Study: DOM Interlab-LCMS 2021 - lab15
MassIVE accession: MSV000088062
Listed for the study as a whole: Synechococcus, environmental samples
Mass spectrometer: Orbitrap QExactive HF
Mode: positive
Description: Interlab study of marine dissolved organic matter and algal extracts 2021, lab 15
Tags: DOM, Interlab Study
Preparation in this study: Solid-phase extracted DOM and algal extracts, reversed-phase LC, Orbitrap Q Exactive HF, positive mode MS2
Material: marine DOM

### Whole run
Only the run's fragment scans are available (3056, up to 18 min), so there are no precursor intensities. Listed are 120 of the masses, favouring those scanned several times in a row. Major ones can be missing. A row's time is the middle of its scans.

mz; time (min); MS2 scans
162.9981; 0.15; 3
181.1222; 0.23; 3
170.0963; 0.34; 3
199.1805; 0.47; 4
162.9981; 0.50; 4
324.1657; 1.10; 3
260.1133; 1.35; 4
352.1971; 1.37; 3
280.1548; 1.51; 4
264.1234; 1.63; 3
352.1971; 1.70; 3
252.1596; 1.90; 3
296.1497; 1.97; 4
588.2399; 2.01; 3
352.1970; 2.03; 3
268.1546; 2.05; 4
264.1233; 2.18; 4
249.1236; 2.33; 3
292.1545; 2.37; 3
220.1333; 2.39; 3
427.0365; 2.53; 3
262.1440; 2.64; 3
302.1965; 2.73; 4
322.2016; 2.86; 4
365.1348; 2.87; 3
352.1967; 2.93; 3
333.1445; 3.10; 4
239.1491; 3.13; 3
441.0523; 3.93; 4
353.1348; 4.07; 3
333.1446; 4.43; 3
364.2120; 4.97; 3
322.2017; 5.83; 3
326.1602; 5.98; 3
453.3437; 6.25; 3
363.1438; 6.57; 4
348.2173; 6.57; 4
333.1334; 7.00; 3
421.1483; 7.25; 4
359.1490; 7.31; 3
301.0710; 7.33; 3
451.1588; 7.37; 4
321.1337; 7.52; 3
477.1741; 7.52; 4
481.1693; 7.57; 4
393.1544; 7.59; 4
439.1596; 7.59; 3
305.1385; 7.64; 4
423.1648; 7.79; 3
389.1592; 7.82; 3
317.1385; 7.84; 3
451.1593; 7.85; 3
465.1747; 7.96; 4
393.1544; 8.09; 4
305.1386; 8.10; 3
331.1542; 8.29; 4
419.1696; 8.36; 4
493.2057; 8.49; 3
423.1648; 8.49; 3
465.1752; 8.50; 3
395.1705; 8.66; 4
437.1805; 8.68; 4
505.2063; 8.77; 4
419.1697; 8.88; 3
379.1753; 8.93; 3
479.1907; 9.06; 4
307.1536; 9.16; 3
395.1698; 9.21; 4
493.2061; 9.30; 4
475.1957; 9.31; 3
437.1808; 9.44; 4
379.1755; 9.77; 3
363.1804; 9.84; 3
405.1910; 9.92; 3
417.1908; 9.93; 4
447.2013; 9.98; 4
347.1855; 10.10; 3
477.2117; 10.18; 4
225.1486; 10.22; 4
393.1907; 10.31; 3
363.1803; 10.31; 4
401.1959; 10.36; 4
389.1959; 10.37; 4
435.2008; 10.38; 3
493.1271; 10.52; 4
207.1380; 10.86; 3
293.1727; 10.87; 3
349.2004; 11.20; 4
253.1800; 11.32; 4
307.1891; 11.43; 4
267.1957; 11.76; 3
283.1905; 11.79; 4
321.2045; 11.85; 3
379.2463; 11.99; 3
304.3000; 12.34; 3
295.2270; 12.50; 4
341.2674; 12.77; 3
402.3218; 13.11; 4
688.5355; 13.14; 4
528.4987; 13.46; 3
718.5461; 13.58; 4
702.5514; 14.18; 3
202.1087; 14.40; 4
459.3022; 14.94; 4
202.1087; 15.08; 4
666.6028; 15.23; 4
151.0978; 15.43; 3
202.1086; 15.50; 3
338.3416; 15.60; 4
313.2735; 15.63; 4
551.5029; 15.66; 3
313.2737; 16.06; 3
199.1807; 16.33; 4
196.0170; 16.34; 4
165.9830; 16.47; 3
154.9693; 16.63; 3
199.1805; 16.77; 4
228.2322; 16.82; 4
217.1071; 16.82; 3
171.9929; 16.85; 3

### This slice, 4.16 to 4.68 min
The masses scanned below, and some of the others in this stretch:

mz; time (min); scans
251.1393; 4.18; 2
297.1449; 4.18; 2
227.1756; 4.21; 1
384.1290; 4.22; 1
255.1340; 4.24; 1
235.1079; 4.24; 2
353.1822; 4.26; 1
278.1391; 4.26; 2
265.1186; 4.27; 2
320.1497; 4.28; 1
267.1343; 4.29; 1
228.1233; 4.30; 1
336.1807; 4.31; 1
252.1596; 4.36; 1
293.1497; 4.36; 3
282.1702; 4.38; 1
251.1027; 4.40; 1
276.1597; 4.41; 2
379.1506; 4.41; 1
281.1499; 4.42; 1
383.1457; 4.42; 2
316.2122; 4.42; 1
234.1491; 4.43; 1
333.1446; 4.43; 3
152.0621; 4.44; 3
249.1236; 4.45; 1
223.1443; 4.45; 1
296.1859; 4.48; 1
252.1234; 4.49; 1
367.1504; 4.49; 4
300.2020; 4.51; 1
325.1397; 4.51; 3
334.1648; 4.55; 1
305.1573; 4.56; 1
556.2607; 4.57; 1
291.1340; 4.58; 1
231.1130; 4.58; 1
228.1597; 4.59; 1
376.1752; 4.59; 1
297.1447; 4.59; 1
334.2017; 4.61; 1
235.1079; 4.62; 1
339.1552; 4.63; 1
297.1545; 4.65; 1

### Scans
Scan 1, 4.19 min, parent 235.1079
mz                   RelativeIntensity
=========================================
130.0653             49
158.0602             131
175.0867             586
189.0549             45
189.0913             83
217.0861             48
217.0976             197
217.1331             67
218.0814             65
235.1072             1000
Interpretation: C12H15N2O3+; most likely C12H14N2O3 as [M+H]+. No structure assigned.
Fragment ions:
235.1072: C12H15N2O3+ (precursor)
218.0814: C12H12NO3+ (loss of NH3)
217.0976: C12H13N2O2+ (loss of H2O)
189.0549: C11H9O3+ (loss of CH6N2)
175.0867: C10H11N2O+ (loss of C2H4O2)
158.0602: C10H8NO+ (loss of C2H7NO2)
130.0653: C9H8N+ (loss of C3H7NO3)

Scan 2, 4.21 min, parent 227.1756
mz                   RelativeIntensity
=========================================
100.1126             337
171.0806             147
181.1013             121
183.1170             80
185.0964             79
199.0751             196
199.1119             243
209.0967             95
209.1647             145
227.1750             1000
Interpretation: Composition C12H23N2O2+; not identified further. This scan alone may not settle the call.

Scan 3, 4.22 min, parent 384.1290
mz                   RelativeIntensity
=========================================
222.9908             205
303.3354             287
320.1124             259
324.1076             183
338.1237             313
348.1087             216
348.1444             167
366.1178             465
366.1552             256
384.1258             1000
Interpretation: Precursor loses 2 H2O to 348.1087, CH2O2 to 338.1237.

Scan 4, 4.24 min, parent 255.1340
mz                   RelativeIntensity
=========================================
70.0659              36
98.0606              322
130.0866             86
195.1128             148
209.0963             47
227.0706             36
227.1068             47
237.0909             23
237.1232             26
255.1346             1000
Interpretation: C12H19N2O4+; most likely C12H18N2O4 as [M+H]+. No structure assigned.
Ranked candidates for C12H18N2O4 [M+H]+:
COC(=O)C1CCCN1C(=O)C1CCCC(=O)N1 (0.10)
not listed (0.90)
Fragment ions:
255.1346: C12H19N2O4+ (precursor)
195.1128: C10H15N2O2+ (loss of C2H4O2)
130.0866: C6H12NO2+ (loss of C6H7NO2)
98.0606: C5H8NO+ (loss of C7H11NO3)
70.0659: C4H8N+ (loss of C8H11NO4)

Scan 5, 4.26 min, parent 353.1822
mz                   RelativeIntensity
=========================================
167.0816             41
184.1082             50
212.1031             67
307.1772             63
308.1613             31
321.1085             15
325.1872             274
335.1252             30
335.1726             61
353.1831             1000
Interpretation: Composition C16H25N4O5+; not identified further.
Fragment ions:
353.1831: C16H25N4O5+ (precursor)
335.1726: C16H23N4O4+ (loss of H2O)
325.1872: C15H25N4O4+ (loss of CO)
308.1613: C15H22N3O4+ (loss of CH3NO)
307.1772: C15H23N4O3+ (loss of CH2O2)
212.1031: C9H14N3O3+ (loss of C7H11NO2)
184.1082: C8H14N3O2+ (loss of C8H11NO3)
167.0816: C8H11N2O2+ (loss of C8H14N2O3)

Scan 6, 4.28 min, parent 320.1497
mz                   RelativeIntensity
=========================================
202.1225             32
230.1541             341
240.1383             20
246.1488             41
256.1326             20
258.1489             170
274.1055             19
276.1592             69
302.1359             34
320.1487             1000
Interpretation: C17H22NO5+; most likely C17H21NO5 as [M+H]+. No structure assigned.
Fragment ions:
320.1487: C17H22NO5+ (precursor)
258.1489: C16H20NO2+ (loss of CH2O3)
246.1488: C15H20NO2+ (loss of C2H2O3)
240.1383: C16H18NO+ (loss of CH4O4)
230.1541: C15H20NO+ (loss of C2H2O4)
202.1225: C13H16NO+ (loss of C4H6O4)

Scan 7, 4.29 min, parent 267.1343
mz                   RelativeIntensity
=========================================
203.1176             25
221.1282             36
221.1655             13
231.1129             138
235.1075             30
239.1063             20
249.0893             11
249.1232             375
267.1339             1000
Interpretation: C13H19N2O4+; most likely C13H18N2O4 as [M+H]+. No structure assigned.

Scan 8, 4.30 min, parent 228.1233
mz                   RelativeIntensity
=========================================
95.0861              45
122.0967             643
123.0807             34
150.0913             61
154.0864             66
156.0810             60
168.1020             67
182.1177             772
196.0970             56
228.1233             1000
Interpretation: C11H18NO4+; most likely C11H17NO4 as [M+H]+. No structure assigned.
Ranked candidates for C11H17NO4 [M+H]+:
C=C(C)C1CNC(C(=O)O)C1CC(=O)OC (in silico) (0.15)
not listed (0.85)
Fragment ions:
228.1233: C11H18NO4+ (precursor)
196.0970: C10H14NO3+ (loss of CH4O)
182.1177: C10H16NO2+ (loss of CH2O2)
168.1020: C9H14NO2+ (loss of C2H4O2)
156.0810: C11H10N+
154.0864: C8H12NO2+ (loss of C3H6O2)
150.0913: C9H12NO+ (loss of C2H6O3)
123.0807: C8H11O+ (loss of C3H7NO3)
122.0967: C8H12N+ (loss of C3H6O4)
95.0861: C7H11+ (loss of C4H7NO4)

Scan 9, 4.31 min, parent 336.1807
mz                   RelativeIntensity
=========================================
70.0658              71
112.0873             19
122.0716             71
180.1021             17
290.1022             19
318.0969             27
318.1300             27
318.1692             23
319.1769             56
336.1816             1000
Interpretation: Tentative composition C18H26NO5+. This scan alone may not settle the call.

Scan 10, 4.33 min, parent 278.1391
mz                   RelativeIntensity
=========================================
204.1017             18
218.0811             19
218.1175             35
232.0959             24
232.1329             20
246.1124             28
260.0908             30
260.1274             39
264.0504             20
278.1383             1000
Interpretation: Tentative composition C15H20NO4+. This spectrum alone may not be enough to confirm it.

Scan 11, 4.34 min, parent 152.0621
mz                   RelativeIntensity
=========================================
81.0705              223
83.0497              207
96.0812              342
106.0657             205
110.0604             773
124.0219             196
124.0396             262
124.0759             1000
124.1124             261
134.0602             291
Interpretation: Unknown.

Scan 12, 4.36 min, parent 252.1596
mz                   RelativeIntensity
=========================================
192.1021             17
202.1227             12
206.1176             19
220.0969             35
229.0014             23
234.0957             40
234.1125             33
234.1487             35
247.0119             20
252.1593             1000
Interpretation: Tentative composition C14H22NO3+. This scan alone may not settle the call.

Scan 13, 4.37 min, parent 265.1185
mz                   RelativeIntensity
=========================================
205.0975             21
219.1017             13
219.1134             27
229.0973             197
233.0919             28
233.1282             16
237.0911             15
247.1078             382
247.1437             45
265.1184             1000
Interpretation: Composition C13H17N2O4+; not identified further.
Fragment ions:
265.1184: C13H17N2O4+ (precursor)
247.1078: C13H15N2O3+ (loss of H2O)
233.0919: C12H13N2O3+ (loss of CH4O)
229.0973: C13H13N2O2+ (loss of 2 H2O)
219.1134: C12H15N2O2+ (loss of CH2O2)
205.0975: C11H13N2O2+ (loss of C2H4O2)

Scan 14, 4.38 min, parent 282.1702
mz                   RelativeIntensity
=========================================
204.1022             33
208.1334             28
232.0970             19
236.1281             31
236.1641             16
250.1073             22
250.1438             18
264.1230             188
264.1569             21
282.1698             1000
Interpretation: C15H24NO4+; most likely C15H23NO4 as [M+H]+. No structure assigned.

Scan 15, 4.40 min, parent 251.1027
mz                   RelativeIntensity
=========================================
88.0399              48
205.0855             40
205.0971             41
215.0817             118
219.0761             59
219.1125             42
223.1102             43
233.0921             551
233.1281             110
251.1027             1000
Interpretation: Composition C12H15N2O4+; not identified further. This scan alone may not settle the call.
Fragment ions:
251.1027: C12H15N2O4+ (precursor)
233.0921: C12H13N2O3+ (loss of H2O)
215.0817: C12H11N2O2+ (loss of 2 H2O)
205.0971: C11H13N2O2+ (loss of CH2O2)
88.0399: C3H6NO2+ (loss of C9H9NO2)

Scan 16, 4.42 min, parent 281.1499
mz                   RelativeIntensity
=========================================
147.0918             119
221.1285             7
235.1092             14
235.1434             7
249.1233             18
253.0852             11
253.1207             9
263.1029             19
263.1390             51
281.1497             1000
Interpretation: Tentative composition C14H21N2O4+.
Fragment ions:
281.1497: C14H21N2O4+ (precursor)
263.1390: C14H19N2O3+ (loss of H2O)
249.1233: C13H17N2O3+ (loss of CH4O)
235.1092: C12H15N2O3+ (loss of C2H6O)
221.1285: C12H17N2O2+ (loss of C2H4O2)
147.0918: C9H11N2+ (loss of C5H10O4)

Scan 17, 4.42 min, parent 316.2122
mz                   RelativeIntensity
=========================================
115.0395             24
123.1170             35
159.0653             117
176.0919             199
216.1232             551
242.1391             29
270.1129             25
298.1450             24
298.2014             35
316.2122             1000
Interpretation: [M+H]+ of C16H29NO5; best candidate, uncertain: COC(=O)CCC(=O)OCCN1C(C)(C)CC(O)CC1(C)C.
Ranked candidates for C16H29NO5 [M+H]+:
COC(=O)CCC(=O)OCCN1C(C)(C)CC(O)CC1(C)C (0.62)
C=C(CC(=O)OC)OOCCN1C(C)(C)CC(O)CC1(C)C (0.06)
COC(=O)CCC(=O)OCCN1C(C)(C)CCC(O)C1(C)C (0.03)
not listed (0.29)
Fragment ions:
316.2122: C16H30NO5+ (precursor)
298.2014: C16H28NO4+ (loss of H2O)
242.1391: C12H20NO4+ (loss of C4H10O)
216.1232: C10H18NO4+ (loss of C6H12O)
176.0919: C7H14NO4+ (loss of C9H16O)
159.0653: C7H11O4+ (loss of C9H19NO)
123.1170: C9H15+ (loss of C7H15NO5)
115.0395: C5H7O3+

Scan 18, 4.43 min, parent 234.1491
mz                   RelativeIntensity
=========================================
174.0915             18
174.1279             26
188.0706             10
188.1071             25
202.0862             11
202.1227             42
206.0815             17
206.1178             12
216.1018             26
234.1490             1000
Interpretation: Composition C14H20NO2+; not identified further.
Fragment ions:
234.1490: C14H20NO2+ (precursor)
206.1178: C12H16NO2+ (loss of C2H4)
202.1227: C13H16NO+ (loss of CH4O)
188.1071: C12H14NO+ (loss of C2H6O)
174.1279: C12H16N+ (loss of C2H4O2)
174.0915: C11H12NO+ (loss of C3H8O)

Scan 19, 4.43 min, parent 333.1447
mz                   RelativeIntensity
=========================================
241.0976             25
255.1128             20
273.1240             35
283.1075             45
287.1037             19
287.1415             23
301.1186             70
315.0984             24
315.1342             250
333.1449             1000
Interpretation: Composition C17H21N2O5+; not identified further.
Fragment ions:
333.1449: C17H21N2O5+ (precursor)
315.1342: C17H19N2O4+ (loss of H2O)
301.1186: C16H17N2O4+ (loss of CH4O)
287.1037: C15H15N2O4+ (loss of C2H6O)
273.1240: C15H17N2O3+ (loss of C2H4O2)
255.1128: C15H15N2O2+ (loss of C2H6O3)
241.0976: C14H13N2O2+ (loss of C3H8O3)

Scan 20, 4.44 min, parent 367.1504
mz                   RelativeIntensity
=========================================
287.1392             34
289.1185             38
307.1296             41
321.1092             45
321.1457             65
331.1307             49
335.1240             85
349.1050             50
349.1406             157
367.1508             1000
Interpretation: Formula C17H22N2O7 ([M+H]+), rings plus double bonds: 8. No structure assigned.
Fragment ions:
367.1508: C17H23N2O7+ (precursor)
349.1406: C17H21N2O6+ (loss of H2O)
335.1240: C16H19N2O6+ (loss of CH4O)
331.1307: C17H19N2O5+ (loss of 2 H2O)
321.1457: C16H21N2O5+ (loss of CH2O2)
321.1092: C15H17N2O6+ (loss of C2H6O)
307.1296: C15H19N2O5+ (loss of C2H4O2)
289.1185: C15H17N2O4+ (loss of C2H6O3)
287.1392: C16H19N2O3+ (loss of CH4O4)

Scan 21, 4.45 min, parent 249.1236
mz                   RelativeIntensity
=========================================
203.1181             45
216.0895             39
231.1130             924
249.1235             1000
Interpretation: Composition C13H17N2O3+; not identified further.
Fragment ions:
249.1235: C13H17N2O3+ (precursor)
231.1130: C13H15N2O2+ (loss of H2O)
203.1181: C12H15N2O+ (loss of CH2O2)

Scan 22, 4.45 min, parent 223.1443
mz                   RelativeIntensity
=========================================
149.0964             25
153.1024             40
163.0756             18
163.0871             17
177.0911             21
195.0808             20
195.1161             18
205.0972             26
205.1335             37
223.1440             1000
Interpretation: Composition C12H19N2O2+; not identified further.
Fragment ions:
223.1440: C12H19N2O2+ (precursor)
205.1335: C12H17N2O+ (loss of H2O)
177.0911: C11H13O2+ (loss of CH6N2)
163.0871: C9H11N2O+ (loss of C3H8O)
163.0756: C10H11O2+ (loss of C2H8N2)
153.1024: C8H13N2O+ (loss of C4H6O)
149.0964: C10H13O+ (loss of C2H6N2O)

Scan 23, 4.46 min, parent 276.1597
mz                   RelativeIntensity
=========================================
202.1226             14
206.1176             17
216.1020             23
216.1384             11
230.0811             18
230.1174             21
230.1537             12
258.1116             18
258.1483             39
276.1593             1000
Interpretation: Tentative composition C16H22NO3+.

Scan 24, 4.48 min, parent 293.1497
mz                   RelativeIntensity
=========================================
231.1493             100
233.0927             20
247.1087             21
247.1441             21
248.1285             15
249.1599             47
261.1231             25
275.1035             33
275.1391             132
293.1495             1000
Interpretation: Composition C15H21N2O4+; not identified further.
Fragment ions:
293.1495: C15H21N2O4+ (precursor)
275.1391: C15H19N2O3+ (loss of H2O)
249.1599: C14H21N2O2+ (loss of CO2)
248.1285: C14H18NO3+ (loss of CH3NO)
247.1441: C14H19N2O2+ (loss of CH2O2)
247.1087: C13H15N2O3+ (loss of C2H6O)
233.0927: C12H13N2O3+ (loss of C3H8O)
231.1493: C14H19N2O+ (loss of CH2O3)

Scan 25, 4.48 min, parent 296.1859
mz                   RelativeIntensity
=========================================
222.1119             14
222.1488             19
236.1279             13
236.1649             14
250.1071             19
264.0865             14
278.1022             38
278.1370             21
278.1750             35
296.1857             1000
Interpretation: Composition C16H26NO4+; not identified further. This scan alone may not settle the call.

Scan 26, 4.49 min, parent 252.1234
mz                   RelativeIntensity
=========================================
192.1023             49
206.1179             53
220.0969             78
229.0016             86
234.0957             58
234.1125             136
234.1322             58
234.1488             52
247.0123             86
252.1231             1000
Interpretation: C13H18NO4+; most likely C13H17NO4 as [M+H]+. No structure assigned.
Fragment ions:
252.1231: C13H18NO4+ (precursor)
234.1125: C13H16NO3+ (loss of H2O)
220.0969: C12H14NO3+ (loss of CH4O)
206.1179: C12H16NO2+ (loss of CH2O2)
192.1023: C11H14NO2+ (loss of C2H4O2)

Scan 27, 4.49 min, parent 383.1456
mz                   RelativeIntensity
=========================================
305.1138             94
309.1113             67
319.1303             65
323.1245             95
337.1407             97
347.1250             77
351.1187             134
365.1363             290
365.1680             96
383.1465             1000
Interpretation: C17H23N2O8+; most likely C17H22N2O8 as [M+H]+. No structure assigned. This scan alone may not settle the call.
Fragment ions:
383.1465: C17H23N2O8+ (precursor)
365.1363: C17H21N2O7+ (loss of H2O)
351.1187: C16H19N2O7+ (loss of CH4O)
347.1250: C17H19N2O6+ (loss of 2 H2O)
337.1407: C16H21N2O6+ (loss of CH2O2)
323.1245: C15H19N2O6+ (loss of C2H4O2)
319.1303: C16H19N2O5+ (loss of CH2O2 + H2O)
305.1138: C15H17N2O5+ (loss of C2H6O3)

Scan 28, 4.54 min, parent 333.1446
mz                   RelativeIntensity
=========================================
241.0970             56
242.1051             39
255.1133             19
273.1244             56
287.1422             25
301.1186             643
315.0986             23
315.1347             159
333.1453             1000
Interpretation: Composition C17H21N2O5+; not identified further.
Fragment ions:
333.1453: C17H21N2O5+ (precursor)
315.1347: C17H19N2O4+ (loss of H2O)
301.1186: C16H17N2O4+ (loss of CH4O)
273.1244: C15H17N2O3+ (loss of C2H4O2)
241.0970: C14H13N2O2+ (loss of C3H8O3)

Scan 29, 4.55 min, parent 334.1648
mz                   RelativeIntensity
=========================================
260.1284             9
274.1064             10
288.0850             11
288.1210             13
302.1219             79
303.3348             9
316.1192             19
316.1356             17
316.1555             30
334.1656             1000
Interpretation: Tentative composition C18H24NO5+. This scan alone may not settle the call.

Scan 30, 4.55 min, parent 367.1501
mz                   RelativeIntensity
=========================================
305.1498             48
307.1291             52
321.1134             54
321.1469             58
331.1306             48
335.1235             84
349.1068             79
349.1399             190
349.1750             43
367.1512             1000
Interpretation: Composition C17H23N2O7+; not identified further. This scan alone may not settle the call.
Fragment ions:
367.1512: C17H23N2O7+ (precursor)
349.1399: C17H21N2O6+ (loss of H2O)
331.1306: C17H19N2O5+ (loss of 2 H2O)
321.1469: C16H21N2O5+ (loss of CH2O2)
307.1291: C15H19N2O5+ (loss of C2H4O2)
305.1498: C16H21N2O4+ (loss of CH2O3)

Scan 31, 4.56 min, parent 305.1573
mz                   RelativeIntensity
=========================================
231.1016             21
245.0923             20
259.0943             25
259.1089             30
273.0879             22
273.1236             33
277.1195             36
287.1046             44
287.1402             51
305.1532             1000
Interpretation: Likely calcium adduct ion: CaC12H29N2O2S+.

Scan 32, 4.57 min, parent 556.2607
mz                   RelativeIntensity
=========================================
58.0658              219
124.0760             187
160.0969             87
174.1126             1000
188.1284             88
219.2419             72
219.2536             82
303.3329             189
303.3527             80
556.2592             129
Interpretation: Tentative composition C23H42NO14+. This scan alone may not settle the call.
Fragment ions:
556.2592: C23H42NO14+ (precursor)
188.1284: C9H18NO3+
174.1126: C8H16NO3+
160.0969: C7H14NO3+
124.0760: C7H10NO+
58.0658: C3H8N+

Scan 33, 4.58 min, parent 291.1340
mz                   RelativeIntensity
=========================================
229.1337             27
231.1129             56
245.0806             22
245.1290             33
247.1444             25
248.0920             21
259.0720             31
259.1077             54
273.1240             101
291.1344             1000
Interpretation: Composition C15H19N2O4+; not identified further.
Fragment ions:
291.1344: C15H19N2O4+ (precursor)
273.1240: C15H17N2O3+ (loss of H2O)
259.1077: C14H15N2O3+ (loss of CH4O)
248.0920: C13H14NO4+ (loss of C2H5N)
247.1444: C14H19N2O2+ (loss of CO2)
245.1290: C14H17N2O2+ (loss of CH2O2)
231.1129: C13H15N2O2+ (loss of C2H4O2)
229.1337: C14H17N2O+ (loss of CH2O3)

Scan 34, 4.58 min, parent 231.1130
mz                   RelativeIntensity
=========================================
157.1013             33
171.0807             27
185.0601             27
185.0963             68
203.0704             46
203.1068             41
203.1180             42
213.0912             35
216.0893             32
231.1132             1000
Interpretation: Composition C13H15N2O2+; not identified further.
Fragment ions:
231.1132: C13H15N2O2+ (precursor)
216.0893: C12H12N2O2+•
203.1180: C12H15N2O+ (loss of CO)
185.0601: C12H9O2+ (loss of CH6N2)
171.0807: C12H11O+ (loss of CH4N2O)
157.1013: C12H13+ (loss of CH2N2O2)

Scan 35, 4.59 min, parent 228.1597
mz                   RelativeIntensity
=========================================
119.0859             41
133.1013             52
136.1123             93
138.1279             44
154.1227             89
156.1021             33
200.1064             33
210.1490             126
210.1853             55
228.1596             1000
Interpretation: C12H22NO3+; most likely C12H21NO3 as [M+H]+. No structure assigned.
Fragment ions:
228.1596: C12H22NO3+ (precursor)
210.1490: C12H20NO2+ (loss of H2O)
156.1021: C8H14NO2+ (loss of C4H8O)
154.1227: C9H16NO+ (loss of C3H6O2)
138.1279: C9H16N+ (loss of C3H6O3)
136.1123: C9H14N+ (loss of C3H8O3)
133.1013: C10H13+
119.0859: C9H11+

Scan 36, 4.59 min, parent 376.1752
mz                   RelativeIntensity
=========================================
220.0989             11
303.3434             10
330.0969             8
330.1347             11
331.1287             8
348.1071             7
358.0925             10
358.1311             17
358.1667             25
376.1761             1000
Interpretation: Tentative composition C20H26NO6+. This scan alone may not settle the call.
Ranked candidates for C20H25NO6 [M+H]+:
CCOC(=O)C1=C(C)N(CCOC)C(=O)C1=Cc1ccc(O)c(OCC)c1 (0.10)
CCCCC1CC(O)=C(C(=O)OCC)C(c2ccc([N+](=O)[O-])cc2)C1C=O (0.03)
not listed (0.87)
Fragment ions:
376.1761: C20H26NO6+ (precursor)
358.1667: C20H24NO5+ (loss of H2O)
330.1347: C18H20NO5+ (loss of C2H6O)

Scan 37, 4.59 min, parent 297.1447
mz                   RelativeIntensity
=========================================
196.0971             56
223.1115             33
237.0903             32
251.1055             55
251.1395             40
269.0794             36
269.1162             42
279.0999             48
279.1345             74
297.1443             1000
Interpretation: C14H21N2O5+; most likely C14H20N2O5 as [M+H]+. No structure assigned.

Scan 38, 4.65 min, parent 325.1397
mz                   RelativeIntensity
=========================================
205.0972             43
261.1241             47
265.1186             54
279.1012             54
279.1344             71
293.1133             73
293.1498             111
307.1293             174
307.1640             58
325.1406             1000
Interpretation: C15H21N2O6+; most likely C15H20N2O6 as [M+H]+. No structure assigned.
Fragment ions:
325.1406: C15H21N2O6+ (precursor)
307.1293: C15H19N2O5+ (loss of H2O)
293.1133: C14H17N2O5+ (loss of CH4O)
279.1344: C14H19N2O4+ (loss of CH2O2)
265.1186: C13H17N2O4+ (loss of C2H4O2)
261.1241: C14H17N2O3+ (loss of CH2O2 + H2O)
205.0972: C11H13N2O2+ (loss of C4H8O4)

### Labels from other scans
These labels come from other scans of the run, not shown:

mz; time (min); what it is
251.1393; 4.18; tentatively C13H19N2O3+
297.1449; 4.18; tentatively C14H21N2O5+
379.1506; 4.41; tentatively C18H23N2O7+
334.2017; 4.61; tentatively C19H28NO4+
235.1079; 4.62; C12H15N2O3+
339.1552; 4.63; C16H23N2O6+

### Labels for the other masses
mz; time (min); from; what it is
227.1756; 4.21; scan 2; probably C12H23N2O2+
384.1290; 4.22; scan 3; no label
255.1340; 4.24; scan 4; probably C12H18N2O4 [M+H]+
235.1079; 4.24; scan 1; probably C12H14N2O3 [M+H]+
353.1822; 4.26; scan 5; C16H25N4O5+
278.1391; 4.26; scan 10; tentatively C15H20NO4+
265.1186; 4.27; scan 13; C13H17N2O4+
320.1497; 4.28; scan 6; probably C17H21NO5 [M+H]+
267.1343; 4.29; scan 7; probably C13H18N2O4 [M+H]+
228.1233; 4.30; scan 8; probably C11H17NO4 [M+H]+
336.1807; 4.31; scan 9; tentatively C18H26NO5+
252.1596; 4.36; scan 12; tentatively C14H22NO3+
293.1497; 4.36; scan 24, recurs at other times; C15H21N2O4+ (perhaps background, or a peak's tail)
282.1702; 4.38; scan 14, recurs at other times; probably C15H23NO4 [M+H]+ (perhaps background, or a peak's tail)
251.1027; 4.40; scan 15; probably C12H15N2O4+
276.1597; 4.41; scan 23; tentatively C16H22NO3+
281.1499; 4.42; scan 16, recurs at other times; tentatively C14H21N2O4+ (perhaps background, or a peak's tail)
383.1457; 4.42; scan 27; probably C17H22N2O8 [M+H]+
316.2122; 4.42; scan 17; tentatively COC(=O)CCC(=O)OCCN1C(C)(C)CC(O)CC1(C)C, C16H29NO5 [M+H]+, usually a lab contaminant
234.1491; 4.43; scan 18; C14H20NO2+
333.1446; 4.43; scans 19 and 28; C17H21N2O5+
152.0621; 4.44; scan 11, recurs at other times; no label (perhaps background, or a peak's tail)
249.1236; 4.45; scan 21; C13H17N2O3+
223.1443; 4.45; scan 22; C12H19N2O2+
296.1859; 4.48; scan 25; probably C16H26NO4+
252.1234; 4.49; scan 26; probably C13H17NO4 [M+H]+
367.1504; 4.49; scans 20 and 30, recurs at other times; probably C17H22N2O7 [M+H]+ (perhaps background, or a peak's tail)
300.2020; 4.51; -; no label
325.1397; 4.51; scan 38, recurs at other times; probably C15H20N2O6 [M+H]+ (perhaps background, or a peak's tail)
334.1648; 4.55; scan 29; tentatively C18H24NO5+
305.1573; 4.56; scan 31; probably a calcium adduct ion
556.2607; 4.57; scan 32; tentatively C23H42NO14+
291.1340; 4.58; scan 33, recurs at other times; C15H19N2O4+ (perhaps background, or a peak's tail)
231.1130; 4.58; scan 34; C13H15N2O2+
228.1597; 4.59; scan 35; probably C12H21NO3 [M+H]+
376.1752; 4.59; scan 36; tentatively C20H26NO6+
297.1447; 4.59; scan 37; probably C14H20N2O5 [M+H]+
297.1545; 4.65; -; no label